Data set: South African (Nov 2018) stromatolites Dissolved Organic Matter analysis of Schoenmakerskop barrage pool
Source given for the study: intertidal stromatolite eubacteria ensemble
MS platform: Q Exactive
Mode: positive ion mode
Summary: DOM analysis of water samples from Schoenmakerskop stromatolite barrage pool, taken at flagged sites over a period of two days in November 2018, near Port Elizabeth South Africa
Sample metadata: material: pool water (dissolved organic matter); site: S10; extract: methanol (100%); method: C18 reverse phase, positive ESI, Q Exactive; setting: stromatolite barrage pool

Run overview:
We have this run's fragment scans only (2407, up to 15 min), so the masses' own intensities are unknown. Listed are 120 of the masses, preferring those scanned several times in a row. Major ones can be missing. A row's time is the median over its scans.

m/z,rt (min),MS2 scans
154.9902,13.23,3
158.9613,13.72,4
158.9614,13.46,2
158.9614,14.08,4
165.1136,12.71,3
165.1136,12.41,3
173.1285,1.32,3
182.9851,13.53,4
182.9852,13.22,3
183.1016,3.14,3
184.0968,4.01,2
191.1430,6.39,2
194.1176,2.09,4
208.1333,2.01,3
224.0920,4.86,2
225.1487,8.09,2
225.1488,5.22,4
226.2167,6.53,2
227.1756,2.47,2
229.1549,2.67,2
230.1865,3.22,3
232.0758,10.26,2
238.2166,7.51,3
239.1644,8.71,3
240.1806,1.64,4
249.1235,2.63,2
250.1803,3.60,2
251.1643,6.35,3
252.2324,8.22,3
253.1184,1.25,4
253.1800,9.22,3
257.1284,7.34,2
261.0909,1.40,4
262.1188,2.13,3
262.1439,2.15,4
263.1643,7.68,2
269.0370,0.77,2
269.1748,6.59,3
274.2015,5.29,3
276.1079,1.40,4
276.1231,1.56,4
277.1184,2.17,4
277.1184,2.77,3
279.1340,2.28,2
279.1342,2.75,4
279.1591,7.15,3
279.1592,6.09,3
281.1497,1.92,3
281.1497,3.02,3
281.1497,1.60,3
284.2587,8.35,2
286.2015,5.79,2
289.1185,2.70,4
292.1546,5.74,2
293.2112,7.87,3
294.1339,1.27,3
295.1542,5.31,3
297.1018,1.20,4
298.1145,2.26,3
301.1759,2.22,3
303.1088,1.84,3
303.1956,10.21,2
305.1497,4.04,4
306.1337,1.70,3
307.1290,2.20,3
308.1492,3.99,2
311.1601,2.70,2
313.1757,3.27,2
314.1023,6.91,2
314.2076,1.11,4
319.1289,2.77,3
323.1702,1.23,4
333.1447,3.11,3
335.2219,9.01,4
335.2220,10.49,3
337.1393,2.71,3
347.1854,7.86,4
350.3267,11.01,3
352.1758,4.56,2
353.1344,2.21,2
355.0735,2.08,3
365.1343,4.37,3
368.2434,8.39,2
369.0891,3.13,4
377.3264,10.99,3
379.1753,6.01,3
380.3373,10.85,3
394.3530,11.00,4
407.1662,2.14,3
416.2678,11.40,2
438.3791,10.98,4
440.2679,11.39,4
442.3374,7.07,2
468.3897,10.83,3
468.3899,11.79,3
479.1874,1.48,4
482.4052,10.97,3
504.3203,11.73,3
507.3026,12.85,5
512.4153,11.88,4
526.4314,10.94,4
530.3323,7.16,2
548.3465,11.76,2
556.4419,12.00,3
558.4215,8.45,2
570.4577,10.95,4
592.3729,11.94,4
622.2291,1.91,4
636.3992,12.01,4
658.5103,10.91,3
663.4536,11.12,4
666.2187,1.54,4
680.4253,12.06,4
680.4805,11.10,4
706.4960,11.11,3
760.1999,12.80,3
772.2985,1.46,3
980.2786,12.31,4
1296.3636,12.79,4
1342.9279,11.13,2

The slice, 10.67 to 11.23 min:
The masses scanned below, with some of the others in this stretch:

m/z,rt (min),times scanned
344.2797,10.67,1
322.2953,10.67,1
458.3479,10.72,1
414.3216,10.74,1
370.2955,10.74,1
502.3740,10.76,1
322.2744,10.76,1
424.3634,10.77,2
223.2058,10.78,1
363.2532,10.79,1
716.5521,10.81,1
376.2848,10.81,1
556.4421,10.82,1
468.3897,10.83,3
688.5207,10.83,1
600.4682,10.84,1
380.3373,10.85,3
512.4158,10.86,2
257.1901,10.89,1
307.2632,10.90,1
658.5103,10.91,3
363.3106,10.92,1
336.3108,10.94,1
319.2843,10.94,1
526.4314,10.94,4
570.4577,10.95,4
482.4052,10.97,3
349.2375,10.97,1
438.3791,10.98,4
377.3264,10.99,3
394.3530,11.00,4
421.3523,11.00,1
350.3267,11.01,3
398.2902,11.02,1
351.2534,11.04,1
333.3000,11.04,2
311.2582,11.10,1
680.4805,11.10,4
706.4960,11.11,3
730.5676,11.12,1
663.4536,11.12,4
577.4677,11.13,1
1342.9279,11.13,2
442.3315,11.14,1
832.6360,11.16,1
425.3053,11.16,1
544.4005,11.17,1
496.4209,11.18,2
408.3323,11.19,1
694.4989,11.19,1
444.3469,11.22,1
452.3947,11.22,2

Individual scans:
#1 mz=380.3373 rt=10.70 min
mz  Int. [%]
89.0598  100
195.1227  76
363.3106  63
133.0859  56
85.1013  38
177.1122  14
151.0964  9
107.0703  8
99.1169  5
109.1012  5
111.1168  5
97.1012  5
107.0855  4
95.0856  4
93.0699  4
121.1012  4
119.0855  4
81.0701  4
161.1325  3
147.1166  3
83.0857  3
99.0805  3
Losses from the precursor: NH3 to 363.3106. [M+NH4]+ of C20H42O5; probably 3,6,9,12-Tetraoxatetracosan-1-ol, CCCCCCCCCCCCOCCOCCOCCOCCO or a near isomer.

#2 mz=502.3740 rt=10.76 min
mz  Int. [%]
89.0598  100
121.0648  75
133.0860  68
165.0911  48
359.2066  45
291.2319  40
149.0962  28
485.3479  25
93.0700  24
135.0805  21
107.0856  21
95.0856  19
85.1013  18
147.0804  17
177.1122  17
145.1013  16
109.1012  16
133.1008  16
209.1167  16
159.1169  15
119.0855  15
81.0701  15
Ion formula C27H52NO7+; adduct and structure open.

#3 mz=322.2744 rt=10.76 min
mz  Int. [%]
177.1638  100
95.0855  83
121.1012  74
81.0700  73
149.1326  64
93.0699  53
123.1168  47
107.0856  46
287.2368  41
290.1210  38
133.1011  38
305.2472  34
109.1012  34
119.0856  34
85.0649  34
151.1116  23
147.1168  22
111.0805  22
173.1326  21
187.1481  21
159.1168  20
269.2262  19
Ion formula C20H36NO2+; adduct and structure open.

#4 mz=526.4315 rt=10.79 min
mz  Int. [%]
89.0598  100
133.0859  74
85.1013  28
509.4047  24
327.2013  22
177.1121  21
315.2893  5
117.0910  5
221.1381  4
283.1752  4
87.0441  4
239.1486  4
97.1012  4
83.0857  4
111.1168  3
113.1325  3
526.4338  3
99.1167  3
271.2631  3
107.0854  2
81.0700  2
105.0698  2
Ion C27H60NO8+, likely [M+NH4]+ of C27H56O8; structure open.
Candidates for C27H56O8 [M+NH4]+, with the chance of each:
  CCCCCCCCCCCCCOCCOCCOCCOCCOCCOCCOCCO 19%
  CCCCCCCCCCCC(C)OCCOCCOCCOCCOCCOCCOCCO (in silico) 10%
  other 71%

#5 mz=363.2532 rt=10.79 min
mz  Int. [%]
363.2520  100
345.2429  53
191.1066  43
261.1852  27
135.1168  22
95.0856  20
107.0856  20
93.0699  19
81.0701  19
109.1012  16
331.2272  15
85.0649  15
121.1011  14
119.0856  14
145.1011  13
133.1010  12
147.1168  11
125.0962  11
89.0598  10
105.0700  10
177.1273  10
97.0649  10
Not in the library, but it fragments like 6-Oxocativic acid (CC1=CC(=O)C2C(C)(C)CCCC2(C)C1CCC(C)CC(=O)O) offset by +42.0106 = +C2H2O. 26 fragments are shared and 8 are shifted. Formula C22H34O4, [M+H]+. Treat the relationship as a lead only.

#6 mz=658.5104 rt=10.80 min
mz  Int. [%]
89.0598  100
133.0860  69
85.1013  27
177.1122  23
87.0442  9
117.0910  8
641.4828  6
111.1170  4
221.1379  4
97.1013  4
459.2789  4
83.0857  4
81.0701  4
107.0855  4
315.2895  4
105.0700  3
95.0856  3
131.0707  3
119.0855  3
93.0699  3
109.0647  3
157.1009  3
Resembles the [M+NH4]+ spectrum of Polidocanol (CCCCCCCCCCCCOCCOCCOCCOCCOCCOCCOCCOCCOCCO, m/z 600.4681); the precursor differs by +C3H6O. (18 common, 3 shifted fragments) That gives C33H68O11 ([M+NH4]+). The formula is firmer than the structure.

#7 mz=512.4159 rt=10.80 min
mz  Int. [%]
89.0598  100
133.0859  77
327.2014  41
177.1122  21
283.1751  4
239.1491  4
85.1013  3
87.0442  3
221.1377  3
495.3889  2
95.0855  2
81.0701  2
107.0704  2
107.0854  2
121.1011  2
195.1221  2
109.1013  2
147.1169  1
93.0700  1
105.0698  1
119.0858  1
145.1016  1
Ion C26H58NO8+, likely [M+NH4]+ of C26H54O8; structure open.

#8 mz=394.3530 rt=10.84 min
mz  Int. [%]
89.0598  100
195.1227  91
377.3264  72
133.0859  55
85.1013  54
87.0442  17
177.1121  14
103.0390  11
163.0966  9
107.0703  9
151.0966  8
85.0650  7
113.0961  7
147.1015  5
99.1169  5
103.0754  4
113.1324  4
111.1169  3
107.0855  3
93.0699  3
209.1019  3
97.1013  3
Ion C21H48NO5+, likely [M+NH4]+ of C21H44O5; structure open.
Candidates for C21H44O5 [M+NH4]+, with the chance of each:
  2-[2-[2-(2-tridecoxyethoxy)ethoxy]ethoxy]ethanol, CCCCCCCCCCCCCOCCOCCOCCOCCO 39%
  2-[2-[2-[2-(11-methyldodecoxy)ethoxy]ethoxy]ethoxy]ethanol, CC(C)CCCCCCCCCCOCCOCCOCCOCCO 11%
  CCCCCCCCCC(C)CCOCCOCCOCCOCCO (in silico) 3%
  other 47%

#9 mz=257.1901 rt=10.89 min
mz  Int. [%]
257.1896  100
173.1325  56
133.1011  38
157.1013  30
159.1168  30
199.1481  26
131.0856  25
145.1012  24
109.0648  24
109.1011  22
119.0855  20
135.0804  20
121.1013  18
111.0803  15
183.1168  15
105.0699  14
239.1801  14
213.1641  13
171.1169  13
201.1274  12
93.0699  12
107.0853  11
Ion formula C18H25O+; adduct and structure open.

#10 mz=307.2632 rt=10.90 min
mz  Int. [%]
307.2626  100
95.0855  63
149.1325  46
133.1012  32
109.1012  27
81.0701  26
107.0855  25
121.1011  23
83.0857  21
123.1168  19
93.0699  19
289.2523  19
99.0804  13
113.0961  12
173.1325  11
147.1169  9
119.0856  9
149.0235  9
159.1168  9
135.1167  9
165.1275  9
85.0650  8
Ion C20H35O2+, likely [M+H]+ of C20H34O2; structure open.

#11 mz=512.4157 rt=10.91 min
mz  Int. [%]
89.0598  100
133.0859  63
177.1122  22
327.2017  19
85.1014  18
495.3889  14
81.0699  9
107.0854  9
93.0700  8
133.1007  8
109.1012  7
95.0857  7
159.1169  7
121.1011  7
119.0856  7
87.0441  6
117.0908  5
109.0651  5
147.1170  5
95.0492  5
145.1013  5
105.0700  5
Ion C26H58NO8+, likely [M+NH4]+ of C26H54O8; structure open.

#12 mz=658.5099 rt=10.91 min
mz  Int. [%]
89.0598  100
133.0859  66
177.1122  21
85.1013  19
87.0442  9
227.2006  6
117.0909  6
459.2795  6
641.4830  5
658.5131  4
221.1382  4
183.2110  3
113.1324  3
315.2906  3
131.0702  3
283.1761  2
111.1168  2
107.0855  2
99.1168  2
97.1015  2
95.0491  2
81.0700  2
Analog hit: Polidocanol | CCCCCCCCCCCCOCCOCCOCCOCCOCCOCCOCCOCCOCCO | [M+NH4]+ | delta +58.0419 | +C3H6O. 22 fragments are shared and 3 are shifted. Likely C33H68O11, observed as [M+NH4]+. The formula is firmer than the structure.

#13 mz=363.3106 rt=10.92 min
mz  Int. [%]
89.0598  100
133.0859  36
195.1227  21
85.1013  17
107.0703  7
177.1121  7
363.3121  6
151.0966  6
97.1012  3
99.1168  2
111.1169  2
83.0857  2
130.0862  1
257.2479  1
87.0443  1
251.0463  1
This mass peaks at the same time as that of scan 1, and together they fit one molecule, C20H42O5, as [M+NH4]+ there and [M+H]+ here. That would make the ion C20H43O5+.

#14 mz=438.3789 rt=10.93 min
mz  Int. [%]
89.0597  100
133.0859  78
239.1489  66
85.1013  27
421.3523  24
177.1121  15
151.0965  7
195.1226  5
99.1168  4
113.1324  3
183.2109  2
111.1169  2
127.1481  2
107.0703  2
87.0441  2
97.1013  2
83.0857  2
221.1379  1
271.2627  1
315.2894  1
Ion C23H52NO6+, likely [M+NH4]+ of C23H48O6; structure open. Class: Organooxygen compounds.

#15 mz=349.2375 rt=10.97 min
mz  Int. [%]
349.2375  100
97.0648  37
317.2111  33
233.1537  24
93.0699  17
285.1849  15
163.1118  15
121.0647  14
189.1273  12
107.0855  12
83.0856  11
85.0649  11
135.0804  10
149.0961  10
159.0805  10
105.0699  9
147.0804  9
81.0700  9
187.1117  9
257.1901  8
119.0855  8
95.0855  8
Ion formula C21H33O4+; adduct and structure open.

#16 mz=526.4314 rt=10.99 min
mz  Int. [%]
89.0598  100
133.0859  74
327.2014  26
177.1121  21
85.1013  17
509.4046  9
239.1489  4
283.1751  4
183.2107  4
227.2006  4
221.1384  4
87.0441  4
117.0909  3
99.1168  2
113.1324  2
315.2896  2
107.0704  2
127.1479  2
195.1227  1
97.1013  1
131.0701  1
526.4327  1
Ion C27H60NO8+, likely [M+NH4]+ of C27H56O8; structure open.
Candidates for C27H56O8 [M+NH4]+, with the chance of each:
  CCCCCCCCCCCCCOCCOCCOCCOCCOCCOCCOCCO 19%
  CCCCCCCCCCCC(C)OCCOCCOCCOCCOCCOCCOCCO (in silico) 10%
  other 71%

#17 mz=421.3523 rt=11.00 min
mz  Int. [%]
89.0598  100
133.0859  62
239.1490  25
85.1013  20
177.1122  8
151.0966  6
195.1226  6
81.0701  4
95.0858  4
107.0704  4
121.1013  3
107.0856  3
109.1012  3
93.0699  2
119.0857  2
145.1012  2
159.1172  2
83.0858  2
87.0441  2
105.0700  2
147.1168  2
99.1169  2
Elutes with scan 14, and together they fit one molecule, C23H48O6, as [M+NH4]+ there and [M+H]+ here. The ion is then C23H49O6+.

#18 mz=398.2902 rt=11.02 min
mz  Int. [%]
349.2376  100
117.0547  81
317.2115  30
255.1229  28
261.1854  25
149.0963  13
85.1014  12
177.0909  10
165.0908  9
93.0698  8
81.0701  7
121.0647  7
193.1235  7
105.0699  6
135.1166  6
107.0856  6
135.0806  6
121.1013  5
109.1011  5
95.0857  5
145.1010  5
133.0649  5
Ion C22H40NO5+, likely [M+NH4]+ of C22H36O5; structure open.

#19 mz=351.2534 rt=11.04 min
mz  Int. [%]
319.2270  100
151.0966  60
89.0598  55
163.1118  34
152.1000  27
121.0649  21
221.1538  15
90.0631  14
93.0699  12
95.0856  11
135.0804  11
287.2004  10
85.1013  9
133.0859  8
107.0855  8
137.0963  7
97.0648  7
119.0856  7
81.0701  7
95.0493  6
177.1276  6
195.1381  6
Ion C21H35O4+, likely [M+H]+ of C21H34O4; structure open.

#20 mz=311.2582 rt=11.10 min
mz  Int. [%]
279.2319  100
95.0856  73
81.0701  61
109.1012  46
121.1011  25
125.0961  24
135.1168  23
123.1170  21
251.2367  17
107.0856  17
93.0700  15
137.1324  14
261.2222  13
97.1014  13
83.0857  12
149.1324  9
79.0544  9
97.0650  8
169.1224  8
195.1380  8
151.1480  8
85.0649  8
Level 3: related to FA 18:2;O, with +CH2 (+14.0157 Da). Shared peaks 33, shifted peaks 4. Ion C19H35O3+, neutral C19H34O3. Suggests one more CH2 (methylated form or homolog). The formula is firmer than the structure.

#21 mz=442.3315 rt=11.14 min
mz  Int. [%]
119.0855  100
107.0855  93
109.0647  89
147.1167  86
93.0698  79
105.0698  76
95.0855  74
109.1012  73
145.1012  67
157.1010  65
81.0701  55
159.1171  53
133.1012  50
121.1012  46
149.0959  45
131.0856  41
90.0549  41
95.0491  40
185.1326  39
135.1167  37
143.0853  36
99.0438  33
Ion formula C28H44NO3+; adduct and structure open.

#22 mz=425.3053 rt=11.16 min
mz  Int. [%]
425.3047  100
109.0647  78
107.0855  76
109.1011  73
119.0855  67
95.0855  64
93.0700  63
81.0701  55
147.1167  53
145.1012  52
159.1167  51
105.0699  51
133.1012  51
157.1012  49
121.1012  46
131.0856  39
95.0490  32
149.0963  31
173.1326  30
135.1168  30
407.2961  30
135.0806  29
Ion formula C28H41O3+; adduct and structure open.

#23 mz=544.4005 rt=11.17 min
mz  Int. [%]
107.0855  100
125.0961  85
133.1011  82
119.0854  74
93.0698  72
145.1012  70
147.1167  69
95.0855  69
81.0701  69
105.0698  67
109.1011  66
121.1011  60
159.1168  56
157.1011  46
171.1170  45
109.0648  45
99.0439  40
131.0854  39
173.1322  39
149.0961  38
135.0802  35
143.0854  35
Ion C33H54NO5+, likely [M+NH4]+ of C33H50O5; structure open.
Candidates for C33H50O5 [M+NH4]+, with the chance of each:
  CCC(C=CC1OC(=O)C=CC1C)=CC(C)CC=CC(C)=CC(C)C(=O)C(C)C(O)C(C)CC(C)=CCO 19%
  Leptofuranin B, CCC(C=CC1OC(=O)C=CC1C)=CC(C)CC=CC(C)=CC(C)C(=O)C(C)C1OC(C)(CCO)CC1C 11%
  other 70%

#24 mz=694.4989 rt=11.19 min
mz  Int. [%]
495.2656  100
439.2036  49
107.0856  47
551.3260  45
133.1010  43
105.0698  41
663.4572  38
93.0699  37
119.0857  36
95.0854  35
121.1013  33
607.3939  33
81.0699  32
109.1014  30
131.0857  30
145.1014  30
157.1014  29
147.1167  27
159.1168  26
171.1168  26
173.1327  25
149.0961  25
Losses from the precursor: CH5N to 663.4572. Fragments with one fitting formula: 133.1010 C10H13+, 119.0857 C9H11+, 107.0856 C8H11+, 105.0698 C8H9+, 93.0699 C7H9+. Formula: undetermined. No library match.

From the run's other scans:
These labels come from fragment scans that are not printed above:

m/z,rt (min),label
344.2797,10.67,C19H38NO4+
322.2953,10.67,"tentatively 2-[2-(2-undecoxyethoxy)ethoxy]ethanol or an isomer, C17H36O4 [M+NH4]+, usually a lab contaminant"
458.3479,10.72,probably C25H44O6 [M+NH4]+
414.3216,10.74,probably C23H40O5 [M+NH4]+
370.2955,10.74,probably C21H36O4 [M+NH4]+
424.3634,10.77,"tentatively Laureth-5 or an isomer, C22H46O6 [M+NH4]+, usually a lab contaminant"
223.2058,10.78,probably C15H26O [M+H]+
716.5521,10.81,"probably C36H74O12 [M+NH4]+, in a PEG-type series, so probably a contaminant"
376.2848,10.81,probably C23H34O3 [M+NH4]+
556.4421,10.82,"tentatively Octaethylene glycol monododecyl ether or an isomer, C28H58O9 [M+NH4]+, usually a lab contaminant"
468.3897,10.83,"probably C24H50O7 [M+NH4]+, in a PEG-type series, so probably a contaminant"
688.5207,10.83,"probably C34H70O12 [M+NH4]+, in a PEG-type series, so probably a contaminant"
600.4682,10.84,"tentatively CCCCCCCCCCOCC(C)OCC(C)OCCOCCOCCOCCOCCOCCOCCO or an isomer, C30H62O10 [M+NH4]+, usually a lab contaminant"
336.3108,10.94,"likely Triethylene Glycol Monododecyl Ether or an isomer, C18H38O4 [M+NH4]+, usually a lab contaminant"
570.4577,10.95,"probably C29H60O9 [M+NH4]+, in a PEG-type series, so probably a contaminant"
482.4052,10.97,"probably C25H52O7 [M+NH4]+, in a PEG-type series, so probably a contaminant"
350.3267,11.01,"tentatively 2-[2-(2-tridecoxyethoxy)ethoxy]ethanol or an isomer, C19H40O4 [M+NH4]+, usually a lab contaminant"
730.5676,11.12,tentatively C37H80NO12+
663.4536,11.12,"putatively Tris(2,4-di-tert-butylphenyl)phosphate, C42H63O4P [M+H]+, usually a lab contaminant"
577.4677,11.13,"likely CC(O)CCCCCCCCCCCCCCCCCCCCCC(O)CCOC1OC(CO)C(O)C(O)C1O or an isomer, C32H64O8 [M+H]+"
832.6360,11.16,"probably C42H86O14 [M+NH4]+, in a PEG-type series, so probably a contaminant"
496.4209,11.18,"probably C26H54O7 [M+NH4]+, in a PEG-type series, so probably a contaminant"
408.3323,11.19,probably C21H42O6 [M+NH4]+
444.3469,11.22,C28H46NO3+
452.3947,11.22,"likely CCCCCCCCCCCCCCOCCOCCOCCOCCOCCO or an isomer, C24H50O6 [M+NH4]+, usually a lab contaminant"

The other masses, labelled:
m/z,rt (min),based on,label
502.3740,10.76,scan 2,C27H52NO7+
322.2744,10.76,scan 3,C20H36NO2+
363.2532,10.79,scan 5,probably C22H34O4 [M+H]+
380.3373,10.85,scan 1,"likely 3,6,9,12-Tetraoxatetracosan-1-ol or an isomer, C20H42O5 [M+NH4]+, usually a lab contaminant"
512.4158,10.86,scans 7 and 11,"probably C26H54O8 [M+NH4]+, in a PEG-type series, so probably a contaminant"
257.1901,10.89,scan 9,C18H25O+
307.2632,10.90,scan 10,probably C20H34O2 [M+H]+
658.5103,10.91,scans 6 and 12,probably C33H68O11 [M+NH4]+
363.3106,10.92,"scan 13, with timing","probably [M+H]+ of the molecule that gives 380.3373 (likely 3,6,9,12-Tetraoxatetracosan-1-ol or an isomer), usually a lab contaminant"
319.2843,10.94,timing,"probably [M+H]+ of the molecule that gives 336.3108 (likely Triethylene Glycol Monododecyl Ether or an isomer), usually a lab contaminant"
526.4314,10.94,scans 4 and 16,"probably C27H56O8 [M+NH4]+, in a PEG-type series, so probably a contaminant"
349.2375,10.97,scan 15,C21H33O4+
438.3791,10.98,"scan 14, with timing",probably [M+NH4]+ of the molecule that gives 421.3523 (C23H48O6)
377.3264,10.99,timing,"probably [M+H]+ of the molecule that gives 394.3530 (C21H44O5), in a PEG-type series, so probably a contaminant"
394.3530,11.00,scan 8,"probably C21H44O5 [M+NH4]+, in a PEG-type series, so probably a contaminant"
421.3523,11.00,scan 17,probably C23H48O6 [M+H]+
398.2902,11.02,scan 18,probably C22H36O5 [M+NH4]+
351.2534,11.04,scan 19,probably C21H34O4 [M+H]+
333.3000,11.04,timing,"probably [M+H]+ of the molecule that gives 350.3267 (tentatively 2-[2-(2-tridecoxyethoxy)ethoxy]ethanol or an isomer), usually a lab contaminant"
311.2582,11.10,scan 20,C19H35O3+
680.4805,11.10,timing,"probably [M+NH4]+ of the molecule that gives 663.4536 (putatively Tris(2,4-di-tert-butylphenyl)phosphate), usually a lab contaminant"
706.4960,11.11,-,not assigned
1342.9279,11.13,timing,"probably [2M+NH4]+ of the molecule that gives 663.4536 (putatively Tris(2,4-di-tert-butylphenyl)phosphate), usually a lab contaminant"
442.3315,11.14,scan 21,C28H44NO3+
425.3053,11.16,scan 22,C28H41O3+
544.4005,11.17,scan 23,probably C33H50O5 [M+NH4]+
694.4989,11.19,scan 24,not assigned

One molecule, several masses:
- At 10.85 min, 2 masses probably come from one molecule, likely 3,6,9,12-Tetraoxatetracosan-1-ol or an isomer (C20H42O5), usually a lab contaminant: 380.3373 [M+NH4]+ and 363.3106 [M+H]+.
- At 10.94 min, 2 masses probably come from one molecule, likely Triethylene Glycol Monododecyl Ether or an isomer (C18H38O4), usually a lab contaminant: 336.3108 [M+NH4]+ and 319.2843 [M+H]+.
- At 11.00 min, 2 masses probably come from one molecule, C21H44O5, in a PEG-type series, so probably a contaminant: 394.3530 [M+NH4]+ and 377.3264 [M+H]+.
- At 11.00 min, 2 masses probably come from one molecule, C23H48O6: 421.3523 [M+H]+ and 438.3791 [M+NH4]+.
- At 11.01 min, 2 masses probably come from one molecule, tentatively 2-[2-(2-tridecoxyethoxy)ethoxy]ethanol or an isomer (C19H40O4), usually a lab contaminant: 350.3267 [M+NH4]+ and 333.3000 [M+H]+.
- At 11.12 min, 3 masses probably come from one molecule, putatively Tris(2,4-di-tert-butylphenyl)phosphate (C42H63O4P), usually a lab contaminant: 663.4536 [M+H]+, 680.4805 [M+NH4]+ and 1342.9279 [2M+NH4]+.